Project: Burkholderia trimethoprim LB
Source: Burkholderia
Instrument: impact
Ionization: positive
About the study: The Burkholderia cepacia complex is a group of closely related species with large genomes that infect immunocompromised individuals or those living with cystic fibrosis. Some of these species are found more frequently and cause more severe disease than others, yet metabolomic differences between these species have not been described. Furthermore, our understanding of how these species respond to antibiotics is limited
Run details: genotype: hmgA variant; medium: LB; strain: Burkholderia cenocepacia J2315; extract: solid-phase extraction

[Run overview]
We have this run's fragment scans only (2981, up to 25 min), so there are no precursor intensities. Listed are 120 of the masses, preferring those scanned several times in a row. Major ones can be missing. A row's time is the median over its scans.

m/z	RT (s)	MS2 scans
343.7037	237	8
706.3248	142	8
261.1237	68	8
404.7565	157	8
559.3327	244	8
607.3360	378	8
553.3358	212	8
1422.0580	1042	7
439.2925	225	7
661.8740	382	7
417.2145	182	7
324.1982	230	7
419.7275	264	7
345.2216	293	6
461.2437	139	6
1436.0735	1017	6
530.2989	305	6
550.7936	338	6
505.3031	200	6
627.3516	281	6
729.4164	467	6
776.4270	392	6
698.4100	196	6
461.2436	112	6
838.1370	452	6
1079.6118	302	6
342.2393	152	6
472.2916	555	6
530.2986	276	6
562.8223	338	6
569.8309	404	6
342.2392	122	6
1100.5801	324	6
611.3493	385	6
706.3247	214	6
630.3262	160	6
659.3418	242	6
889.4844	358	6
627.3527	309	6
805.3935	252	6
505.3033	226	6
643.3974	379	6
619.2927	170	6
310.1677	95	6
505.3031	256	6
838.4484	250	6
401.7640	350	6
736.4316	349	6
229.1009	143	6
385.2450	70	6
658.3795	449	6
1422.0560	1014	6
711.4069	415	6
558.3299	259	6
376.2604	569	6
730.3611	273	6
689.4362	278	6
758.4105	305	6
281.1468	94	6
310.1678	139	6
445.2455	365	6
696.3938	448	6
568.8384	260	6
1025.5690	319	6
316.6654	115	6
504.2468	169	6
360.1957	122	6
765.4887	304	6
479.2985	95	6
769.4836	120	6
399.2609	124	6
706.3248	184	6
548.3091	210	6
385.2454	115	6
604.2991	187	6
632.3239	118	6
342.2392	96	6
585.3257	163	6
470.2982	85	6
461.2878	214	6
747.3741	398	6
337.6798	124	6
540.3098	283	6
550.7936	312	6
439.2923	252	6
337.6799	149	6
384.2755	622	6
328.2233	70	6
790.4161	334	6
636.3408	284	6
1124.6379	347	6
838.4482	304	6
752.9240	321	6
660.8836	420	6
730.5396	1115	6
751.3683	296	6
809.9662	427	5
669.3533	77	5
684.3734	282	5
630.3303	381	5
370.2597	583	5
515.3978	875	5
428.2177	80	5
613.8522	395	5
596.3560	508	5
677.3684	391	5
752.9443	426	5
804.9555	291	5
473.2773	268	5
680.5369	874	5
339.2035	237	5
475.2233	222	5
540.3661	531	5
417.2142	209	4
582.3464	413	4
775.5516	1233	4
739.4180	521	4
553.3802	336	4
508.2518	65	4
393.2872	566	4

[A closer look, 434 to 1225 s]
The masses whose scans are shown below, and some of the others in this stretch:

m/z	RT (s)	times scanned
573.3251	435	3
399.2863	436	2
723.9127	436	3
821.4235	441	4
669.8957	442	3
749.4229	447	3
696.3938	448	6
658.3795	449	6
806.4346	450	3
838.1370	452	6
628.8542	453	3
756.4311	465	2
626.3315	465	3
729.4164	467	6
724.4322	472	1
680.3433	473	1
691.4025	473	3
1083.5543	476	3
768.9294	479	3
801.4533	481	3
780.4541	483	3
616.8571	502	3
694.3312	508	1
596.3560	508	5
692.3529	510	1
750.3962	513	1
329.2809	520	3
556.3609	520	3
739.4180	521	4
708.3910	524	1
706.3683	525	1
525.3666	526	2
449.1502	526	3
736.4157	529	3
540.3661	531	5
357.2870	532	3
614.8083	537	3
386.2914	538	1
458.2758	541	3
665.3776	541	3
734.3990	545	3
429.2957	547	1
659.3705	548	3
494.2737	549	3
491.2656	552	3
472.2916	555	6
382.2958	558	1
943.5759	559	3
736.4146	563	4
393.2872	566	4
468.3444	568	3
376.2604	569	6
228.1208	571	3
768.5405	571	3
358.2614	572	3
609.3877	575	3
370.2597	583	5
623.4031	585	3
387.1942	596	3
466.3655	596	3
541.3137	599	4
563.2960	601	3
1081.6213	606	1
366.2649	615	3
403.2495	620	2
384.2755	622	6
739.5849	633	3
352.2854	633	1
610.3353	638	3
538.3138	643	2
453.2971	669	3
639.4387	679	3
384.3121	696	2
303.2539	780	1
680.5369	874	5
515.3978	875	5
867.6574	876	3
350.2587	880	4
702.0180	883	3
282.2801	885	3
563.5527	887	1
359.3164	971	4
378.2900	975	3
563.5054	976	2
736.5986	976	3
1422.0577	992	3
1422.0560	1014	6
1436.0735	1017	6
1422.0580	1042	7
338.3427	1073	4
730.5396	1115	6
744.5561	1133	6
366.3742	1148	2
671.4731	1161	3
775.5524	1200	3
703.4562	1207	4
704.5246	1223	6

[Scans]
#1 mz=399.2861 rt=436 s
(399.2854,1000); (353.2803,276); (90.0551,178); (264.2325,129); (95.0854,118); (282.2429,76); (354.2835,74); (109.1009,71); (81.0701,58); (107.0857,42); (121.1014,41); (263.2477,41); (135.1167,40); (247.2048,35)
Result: Fragment formulas: 353.2803 C20H37N2O3+, 282.2429 C17H32NO2+, 264.2325 C17H30NO+, 109.1009 C8H13+, 95.0854 C7H11+, 90.0551 C3H8NO2+. C21H39N2O5+; most likely C21H38N2O5 as [M+H]+. No structure assigned. Likely class: Carboxylic acids and derivatives.

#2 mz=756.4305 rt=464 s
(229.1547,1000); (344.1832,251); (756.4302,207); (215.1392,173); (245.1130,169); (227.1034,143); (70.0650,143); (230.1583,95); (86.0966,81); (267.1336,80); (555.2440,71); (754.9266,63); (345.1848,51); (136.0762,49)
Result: Tentative composition C38H58N7O9+. This spectrum alone may not be enough to confirm it.
Candidates for C38H57N7O9 [M+H]+, with the chance of each:
- CCC(C)C1NC(=O)C(C(C)C)NC(=O)C(C(C)O)NC(=O)C(Cc2c[nH]c3ccccc23)NC(=O)C(NC(C)=O)C(C)OC(=O)C(CC(C)C)NC1=O: 0.21
- something else: 0.79

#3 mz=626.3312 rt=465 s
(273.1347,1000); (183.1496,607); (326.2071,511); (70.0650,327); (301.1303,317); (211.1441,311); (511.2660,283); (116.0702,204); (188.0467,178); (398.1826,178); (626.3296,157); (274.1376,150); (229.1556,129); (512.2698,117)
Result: Peaks explained: 511.2660 C26H35N6O5+, 326.2071 C16H28N3O4+, 273.1347 C14H17N4O2+, 211.1441 C11H19N2O2+, 183.1496 C10H19N2O+, 70.0650 C4H8N+. C31H44N7O7+; most likely C31H43N7O7 as [M+H]+. No structure assigned.

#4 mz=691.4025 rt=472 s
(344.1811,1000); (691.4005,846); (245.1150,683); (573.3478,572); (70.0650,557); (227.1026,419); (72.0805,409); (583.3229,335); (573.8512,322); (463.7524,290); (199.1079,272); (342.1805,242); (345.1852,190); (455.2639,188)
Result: Fragments with one fitting formula: 72.0805 C4H10N+, 70.0650 C4H8N+. Possible markers: 70.0650 (proline immonium).

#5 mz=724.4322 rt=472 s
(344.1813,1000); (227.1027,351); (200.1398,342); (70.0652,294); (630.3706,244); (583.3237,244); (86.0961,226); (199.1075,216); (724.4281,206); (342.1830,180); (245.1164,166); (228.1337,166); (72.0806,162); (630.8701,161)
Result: Fragments with one fitting formula: 86.0961 C5H12N+, 72.0806 C4H10N+, 70.0652 C4H8N+. Possible markers: 86.0961 (leucine or isoleucine immonium), 70.0652 (proline immonium).

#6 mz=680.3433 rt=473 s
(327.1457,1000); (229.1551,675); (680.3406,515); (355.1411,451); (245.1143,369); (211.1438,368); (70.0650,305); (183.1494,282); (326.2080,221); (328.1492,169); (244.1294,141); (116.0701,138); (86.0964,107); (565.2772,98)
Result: Fragments with one fitting formula: 116.0701 C5H10NO2+, 86.0964 C5H12N+, 70.0650 C4H8N+. Possible markers: 70.0650 (proline immonium).

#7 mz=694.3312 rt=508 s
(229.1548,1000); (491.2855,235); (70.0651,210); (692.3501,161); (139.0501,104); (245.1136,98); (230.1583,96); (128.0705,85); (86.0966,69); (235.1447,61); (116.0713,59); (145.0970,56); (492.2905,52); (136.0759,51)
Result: Fragments with one fitting formula: 145.0970 C6H13N2O2+, 139.0501 C6H7N2O2+, 128.0705 C6H10NO2+, 86.0966 C5H12N+, 70.0651 C4H8N+. Possible markers: 70.0651 (proline immonium).

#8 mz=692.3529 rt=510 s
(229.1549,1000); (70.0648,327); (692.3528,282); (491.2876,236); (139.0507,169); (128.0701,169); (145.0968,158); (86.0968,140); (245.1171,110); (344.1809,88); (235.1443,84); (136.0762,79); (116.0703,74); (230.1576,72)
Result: Fragments with one fitting formula: 145.0968 C6H13N2O2+, 136.0762 C8H10NO+, 128.0701 C6H10NO2+, 86.0968 C5H12N+, 70.0648 C4H8N+. Possible markers: 70.0648 (proline immonium). Formula candidates: C33H55KN3O10+, score 0.19.

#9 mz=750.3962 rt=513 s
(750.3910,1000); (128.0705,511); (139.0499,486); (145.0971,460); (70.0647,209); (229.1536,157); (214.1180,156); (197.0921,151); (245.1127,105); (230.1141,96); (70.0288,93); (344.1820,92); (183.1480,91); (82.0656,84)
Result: Fragments with one fitting formula: 145.0971 C6H13N2O2+, 139.0499 C6H7N2O2+, 128.0705 C6H10NO2+, 70.0647 C4H8N+, 70.0288 C3H4NO+. Possible markers: 70.0647 (proline immonium).

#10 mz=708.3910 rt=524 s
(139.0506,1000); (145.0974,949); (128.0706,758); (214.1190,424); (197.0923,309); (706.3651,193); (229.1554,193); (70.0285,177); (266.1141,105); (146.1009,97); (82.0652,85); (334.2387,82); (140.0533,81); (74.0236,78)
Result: Fragments with one fitting formula: 145.0974 C6H13N2O2+, 139.0506 C6H7N2O2+, 128.0706 C6H10NO2+, 82.0652 C5H8N+, 70.0285 C3H4NO+.

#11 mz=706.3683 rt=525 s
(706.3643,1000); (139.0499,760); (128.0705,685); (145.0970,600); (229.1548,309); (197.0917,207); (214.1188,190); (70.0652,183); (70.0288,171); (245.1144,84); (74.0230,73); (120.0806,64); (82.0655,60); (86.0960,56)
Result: Fragments with one fitting formula: 145.0970 C6H13N2O2+, 139.0499 C6H7N2O2+, 128.0705 C6H10NO2+, 70.0652 C4H8N+, 70.0288 C3H4NO+. Possible markers: 70.0652 (proline immonium). Formula candidates: C37H53N3NaO9+, score 0.28.

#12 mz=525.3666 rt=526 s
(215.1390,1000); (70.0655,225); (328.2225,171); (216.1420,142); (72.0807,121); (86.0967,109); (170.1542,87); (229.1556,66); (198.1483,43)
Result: Assigned product ions: 328.2225 C16H30N3O4+, 215.1390 C10H19N2O3+, 72.0807 C4H10N+, 70.0655 C4H8N+. C27H49N4O6+; most likely C27H48N4O6 as [M+H]+. No structure assigned.

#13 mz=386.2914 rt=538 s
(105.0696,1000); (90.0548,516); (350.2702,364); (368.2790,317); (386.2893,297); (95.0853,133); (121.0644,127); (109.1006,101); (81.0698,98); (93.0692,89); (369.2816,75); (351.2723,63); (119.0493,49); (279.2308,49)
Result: Peaks explained: 368.2790 C21H38NO4+, 121.0644 C8H9O+, 109.1006 C8H13+, 105.0696 C8H9+, 95.0853 C7H11+, 90.0548 C3H8NO2+. C21H40NO5+; most likely C21H39NO5 as [M+H]+. No structure assigned.

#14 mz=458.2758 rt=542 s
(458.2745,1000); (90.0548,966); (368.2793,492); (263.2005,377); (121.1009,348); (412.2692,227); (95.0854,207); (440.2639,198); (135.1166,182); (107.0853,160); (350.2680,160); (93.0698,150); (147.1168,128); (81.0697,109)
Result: Assigned product ions: 412.2692 C22H38NO6+, 368.2793 C21H38NO4+, 263.2005 C17H27O2+, 121.1009 C9H13+, 95.0854 C7H11+, 90.0548 C3H8NO2+. C23H40NO8+; most likely C23H39NO8 as [M+H]+. No structure assigned.

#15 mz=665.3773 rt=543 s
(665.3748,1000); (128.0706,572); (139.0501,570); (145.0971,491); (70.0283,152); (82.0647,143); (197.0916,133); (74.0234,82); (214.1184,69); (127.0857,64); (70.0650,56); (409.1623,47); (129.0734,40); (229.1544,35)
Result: Fragments with one fitting formula: 145.0971 C6H13N2O2+, 139.0501 C6H7N2O2+, 128.0706 C6H10NO2+, 82.0647 C5H8N+, 70.0283 C3H4NO+.

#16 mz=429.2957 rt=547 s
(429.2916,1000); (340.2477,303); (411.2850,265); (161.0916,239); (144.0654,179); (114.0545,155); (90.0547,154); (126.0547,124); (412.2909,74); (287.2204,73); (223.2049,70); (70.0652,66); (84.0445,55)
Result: Mass differences fit H2O to 411.2850. Formula candidates: C22H41N2O6+, score 0.86. Top candidate: [M+H]+ of C22H40N2O6. Assuming C22H41N2O6+: peaks explained: 411.2850 C22H39N2O5+, 340.2477 C19H34NO4+, 161.0916 C6H13N2O3+, 144.0654 C6H10NO3+, 114.0545 C5H8NO2+, 90.0547 C3H8NO2+.

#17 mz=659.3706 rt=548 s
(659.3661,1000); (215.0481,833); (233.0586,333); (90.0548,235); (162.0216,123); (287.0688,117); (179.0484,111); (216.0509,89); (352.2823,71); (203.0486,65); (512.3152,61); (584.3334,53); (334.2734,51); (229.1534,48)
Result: Fragments with one fitting formula: 90.0548 C3H8NO2+.

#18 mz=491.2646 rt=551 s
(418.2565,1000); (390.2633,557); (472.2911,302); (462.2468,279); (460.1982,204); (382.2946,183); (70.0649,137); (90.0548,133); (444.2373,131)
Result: Fragments with one fitting formula: 90.0548 C3H8NO2+, 70.0649 C4H8N+.

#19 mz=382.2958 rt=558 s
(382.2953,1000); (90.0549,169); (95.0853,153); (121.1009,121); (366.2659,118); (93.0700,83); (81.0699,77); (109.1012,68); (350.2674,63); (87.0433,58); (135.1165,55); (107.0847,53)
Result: Fragment formulas: 121.1009 C9H13+, 95.0853 C7H11+, 90.0549 C3H8NO2+. The ion is C22H40NO4+. Likely class: Carboxylic acids and derivatives.

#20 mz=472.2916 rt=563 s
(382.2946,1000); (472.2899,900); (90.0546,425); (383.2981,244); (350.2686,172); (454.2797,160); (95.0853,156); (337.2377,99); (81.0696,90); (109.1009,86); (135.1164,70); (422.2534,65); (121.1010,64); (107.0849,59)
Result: Fragment formulas: 454.2797 C24H40NO7+, 382.2946 C22H40NO4+, 350.2686 C21H36NO3+, 337.2377 C20H33O4+, 95.0853 C7H11+, 90.0546 C3H8NO2+. The ion is C24H42NO8+. Likely class: Carboxylic acids and derivatives.

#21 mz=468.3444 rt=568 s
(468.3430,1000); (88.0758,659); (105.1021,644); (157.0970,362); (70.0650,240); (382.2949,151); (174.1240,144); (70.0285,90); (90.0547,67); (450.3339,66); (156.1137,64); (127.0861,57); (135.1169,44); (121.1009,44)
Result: Fragment formulas: 382.2949 C22H40NO4+, 174.1240 C7H16N3O2+, 157.0970 C7H13N2O2+, 105.1021 C4H13N2O+, 88.0758 C4H10NO+, 70.0650 C4H8N+. Tentative composition C25H46N3O5+.

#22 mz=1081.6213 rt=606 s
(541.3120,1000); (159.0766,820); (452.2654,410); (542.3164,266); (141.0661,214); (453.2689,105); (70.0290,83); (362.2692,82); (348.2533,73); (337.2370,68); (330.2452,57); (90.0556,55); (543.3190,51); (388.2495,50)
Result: The ion at 541.3120 would be the monomer if this is a proton-bound dimer. Fragments with one fitting formula: 159.0766 C6H11N2O3+, 141.0661 C6H9N2O2+, 70.0290 C3H4NO+.

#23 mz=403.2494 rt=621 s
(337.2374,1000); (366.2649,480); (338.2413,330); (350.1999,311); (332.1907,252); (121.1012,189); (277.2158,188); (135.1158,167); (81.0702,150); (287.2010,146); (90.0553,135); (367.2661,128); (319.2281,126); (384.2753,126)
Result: Fragments with one fitting formula: 121.1012 C9H13+, 90.0553 C3H8NO2+, 81.0702 C6H9+.

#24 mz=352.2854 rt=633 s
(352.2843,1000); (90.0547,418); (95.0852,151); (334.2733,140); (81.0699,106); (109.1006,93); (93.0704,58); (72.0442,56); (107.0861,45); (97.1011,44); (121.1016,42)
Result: Peaks explained: 334.2733 C21H36NO2+, 95.0852 C7H11+, 90.0547 C3H8NO2+, 81.0699 C6H9+. The ion is C21H38NO3+.

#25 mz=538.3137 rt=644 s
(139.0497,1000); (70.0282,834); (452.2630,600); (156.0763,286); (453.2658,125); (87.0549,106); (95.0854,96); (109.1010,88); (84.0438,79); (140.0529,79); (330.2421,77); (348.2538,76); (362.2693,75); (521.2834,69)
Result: Formula candidates: C27H44N3O8+, score 0.75. Assuming C27H44N3O8+: peaks explained: 139.0497 C6H7N2O2+, 70.0282 C3H4NO+.

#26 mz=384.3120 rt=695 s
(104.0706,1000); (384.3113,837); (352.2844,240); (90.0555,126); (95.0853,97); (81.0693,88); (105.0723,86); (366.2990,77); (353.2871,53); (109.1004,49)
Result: Peaks explained: 352.2844 C21H38NO3+, 104.0706 C4H10NO2+. The ion is C22H42NO4+.

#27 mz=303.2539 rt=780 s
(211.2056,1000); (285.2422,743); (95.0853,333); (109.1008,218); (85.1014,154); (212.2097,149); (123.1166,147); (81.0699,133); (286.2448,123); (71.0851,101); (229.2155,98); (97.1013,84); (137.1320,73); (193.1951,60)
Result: [M+H]+ of MG 14:0, C17H34O4; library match, given at the level the spectrum supports. Compound class: monoacylglycerol.

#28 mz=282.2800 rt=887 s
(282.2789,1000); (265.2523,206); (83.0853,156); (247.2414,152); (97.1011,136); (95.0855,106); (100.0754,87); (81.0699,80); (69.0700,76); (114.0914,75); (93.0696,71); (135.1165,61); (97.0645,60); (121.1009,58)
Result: Assigned product ions: 265.2523 C18H33O+, 247.2414 C18H31+, 97.1011 C7H13+, 83.0853 C6H11+. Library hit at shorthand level: FA 18:1 amide | C18H35NO | [M+H]+. Compound class: fatty acid amide.

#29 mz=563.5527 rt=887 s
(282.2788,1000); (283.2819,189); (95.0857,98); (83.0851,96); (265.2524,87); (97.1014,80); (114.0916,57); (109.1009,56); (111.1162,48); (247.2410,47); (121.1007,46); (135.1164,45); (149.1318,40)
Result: Elutes with scan 28, and the two masses fit one molecule, C18H35NO, as [M+H]+ there and [2M+H]+ here. That would make the ion C36H71N2O2+.

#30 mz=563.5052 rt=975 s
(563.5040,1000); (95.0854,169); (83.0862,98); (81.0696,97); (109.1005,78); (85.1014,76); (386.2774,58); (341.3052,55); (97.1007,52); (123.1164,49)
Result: Fragment formulas: 109.1005 C8H13+, 95.0854 C7H11+, 83.0862 C6H11+, 81.0696 C6H9+. Tentative composition C36H67O4+.

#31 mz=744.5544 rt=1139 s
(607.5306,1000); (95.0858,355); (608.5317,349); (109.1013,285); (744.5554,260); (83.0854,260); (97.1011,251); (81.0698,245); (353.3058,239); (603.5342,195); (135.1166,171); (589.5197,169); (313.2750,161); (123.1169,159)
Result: Fragment formulas: 607.5306 C38H71O5+, 95.0858 C7H11+. [M+H]+ of PE 36:2, C41H78NO8P.

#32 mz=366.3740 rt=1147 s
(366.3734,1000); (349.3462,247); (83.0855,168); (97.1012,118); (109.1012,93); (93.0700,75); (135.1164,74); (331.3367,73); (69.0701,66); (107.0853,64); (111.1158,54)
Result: The ion is C24H48NO+. Likely class: Fatty Acyls.

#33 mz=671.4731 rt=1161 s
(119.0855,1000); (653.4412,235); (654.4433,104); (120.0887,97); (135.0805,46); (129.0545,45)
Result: Tentative composition C40H64NO7+. The selected precursor is its M+1 isotope peak.

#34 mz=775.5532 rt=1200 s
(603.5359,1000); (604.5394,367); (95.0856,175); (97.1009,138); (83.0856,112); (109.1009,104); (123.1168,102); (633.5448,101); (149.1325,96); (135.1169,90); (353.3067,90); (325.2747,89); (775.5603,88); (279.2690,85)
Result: Fragments: 603.5359 C39H71O4+, 97.1009 C7H13+, 95.0856 C7H11+, 83.0856 C6H11+. C42H80O10P+; most likely C42H79O10P as [M+H]+. No structure assigned. Likely class: Glycerophospholipids.

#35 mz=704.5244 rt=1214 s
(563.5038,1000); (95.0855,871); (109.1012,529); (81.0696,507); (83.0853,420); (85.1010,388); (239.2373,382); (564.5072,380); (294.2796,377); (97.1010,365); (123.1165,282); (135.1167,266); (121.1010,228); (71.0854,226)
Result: Assigned ions: 563.5038 C36H67O4+, 95.0855 C7H11+. Fragments are those of a phosphatidylethanolamine. Mass fits PE 33:1, C38H74NO8P, as [M+H]+.

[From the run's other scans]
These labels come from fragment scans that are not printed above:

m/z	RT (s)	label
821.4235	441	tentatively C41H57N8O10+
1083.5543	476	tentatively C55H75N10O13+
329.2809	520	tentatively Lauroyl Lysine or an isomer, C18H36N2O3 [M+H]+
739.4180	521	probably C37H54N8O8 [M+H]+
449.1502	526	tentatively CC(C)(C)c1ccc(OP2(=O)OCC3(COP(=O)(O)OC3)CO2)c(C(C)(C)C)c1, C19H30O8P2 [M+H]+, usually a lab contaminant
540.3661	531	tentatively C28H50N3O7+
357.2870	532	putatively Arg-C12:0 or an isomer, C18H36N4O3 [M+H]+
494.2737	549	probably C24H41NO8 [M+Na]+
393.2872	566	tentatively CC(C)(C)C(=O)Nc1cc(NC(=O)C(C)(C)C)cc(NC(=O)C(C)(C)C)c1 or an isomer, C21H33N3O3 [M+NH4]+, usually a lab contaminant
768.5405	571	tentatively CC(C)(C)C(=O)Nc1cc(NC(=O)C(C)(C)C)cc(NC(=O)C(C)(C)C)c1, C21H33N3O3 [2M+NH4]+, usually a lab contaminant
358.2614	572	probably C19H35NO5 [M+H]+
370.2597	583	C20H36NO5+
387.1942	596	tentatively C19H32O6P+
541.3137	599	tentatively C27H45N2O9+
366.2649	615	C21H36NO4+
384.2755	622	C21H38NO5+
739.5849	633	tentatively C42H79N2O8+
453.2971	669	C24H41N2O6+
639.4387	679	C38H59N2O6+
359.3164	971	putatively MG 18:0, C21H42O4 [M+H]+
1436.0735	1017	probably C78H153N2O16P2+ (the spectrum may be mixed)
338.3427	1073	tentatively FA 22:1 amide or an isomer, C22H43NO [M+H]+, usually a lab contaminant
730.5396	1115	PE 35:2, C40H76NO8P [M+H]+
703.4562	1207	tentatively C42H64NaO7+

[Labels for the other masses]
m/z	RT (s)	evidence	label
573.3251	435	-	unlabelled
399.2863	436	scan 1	probably C21H38N2O5 [M+H]+
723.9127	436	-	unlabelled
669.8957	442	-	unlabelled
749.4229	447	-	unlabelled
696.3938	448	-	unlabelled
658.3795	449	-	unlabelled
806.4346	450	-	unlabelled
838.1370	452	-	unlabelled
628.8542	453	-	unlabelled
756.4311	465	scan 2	tentatively C38H58N7O9+
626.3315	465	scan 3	probably C31H43N7O7 [M+H]+
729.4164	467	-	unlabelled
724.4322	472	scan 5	unlabelled
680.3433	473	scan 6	unlabelled
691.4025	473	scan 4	unlabelled
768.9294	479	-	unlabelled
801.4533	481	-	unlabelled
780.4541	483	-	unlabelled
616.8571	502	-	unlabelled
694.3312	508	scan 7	unlabelled
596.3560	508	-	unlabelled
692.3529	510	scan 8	unlabelled
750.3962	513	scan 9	unlabelled
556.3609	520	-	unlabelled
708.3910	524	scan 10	unlabelled
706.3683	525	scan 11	unlabelled
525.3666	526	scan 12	probably C27H48N4O6 [M+H]+
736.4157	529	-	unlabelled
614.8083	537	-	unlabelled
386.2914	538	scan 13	probably C21H39NO5 [M+H]+
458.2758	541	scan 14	probably C23H39NO8 [M+H]+
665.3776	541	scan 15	unlabelled
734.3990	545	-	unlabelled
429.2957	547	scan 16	unlabelled
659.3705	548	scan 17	unlabelled
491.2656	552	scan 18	unlabelled
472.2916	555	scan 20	C24H42NO8+
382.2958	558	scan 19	C22H40NO4+
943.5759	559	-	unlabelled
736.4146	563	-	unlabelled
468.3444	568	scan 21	tentatively C25H46N3O5+
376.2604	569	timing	probably [M+H]+ of the molecule that gives 393.2872 (C21H33N3O3), usually a lab contaminant
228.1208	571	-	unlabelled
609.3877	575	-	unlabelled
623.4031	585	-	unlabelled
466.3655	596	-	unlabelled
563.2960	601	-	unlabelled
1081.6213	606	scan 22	unlabelled
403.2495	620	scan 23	unlabelled
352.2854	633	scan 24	C21H38NO3+
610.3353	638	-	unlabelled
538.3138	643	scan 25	unlabelled
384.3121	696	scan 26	C22H42NO4+
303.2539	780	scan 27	putatively MG 14:0, C17H34O4 [M+H]+
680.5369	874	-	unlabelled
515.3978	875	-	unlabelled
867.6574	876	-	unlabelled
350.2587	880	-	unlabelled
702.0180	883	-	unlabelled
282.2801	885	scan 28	putatively FA 18:1 amide, C18H35NO [M+H]+, usually a lab contaminant
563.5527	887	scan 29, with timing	probably [2M+H]+ of the molecule that gives 282.2801 (putatively FA 18:1 amide), usually a lab contaminant
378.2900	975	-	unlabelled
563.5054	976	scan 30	tentatively C36H67O4+
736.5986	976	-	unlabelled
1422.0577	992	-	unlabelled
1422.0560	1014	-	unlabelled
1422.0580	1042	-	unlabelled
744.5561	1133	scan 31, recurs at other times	PE 36:2, C41H78NO8P [M+H]+ (perhaps background, or a peak's tail)
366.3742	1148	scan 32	C24H48NO+
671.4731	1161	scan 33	perhaps an isotope peak of C40H64NO7+
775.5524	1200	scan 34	probably C42H79O10P [M+H]+
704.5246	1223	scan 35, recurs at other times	PE 33:1, C38H74NO8P [M+H]+ (perhaps background, or a peak's tail)

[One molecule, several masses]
- At 566 s, 2 masses probably come from one molecule, tentatively CC(C)(C)C(=O)Nc1cc(NC(=O)C(C)(C)C)cc(NC(=O)C(C)(C)C)c1 or an isomer (C21H33N3O3), usually a lab contaminant: 393.2872 [M+NH4]+ and 376.2604 [M+H]+.
- At 885 s, 2 masses probably come from one molecule, putatively FA 18:1 amide (C18H35NO), usually a lab contaminant: 282.2801 [M+H]+ and 563.5527 [2M+H]+.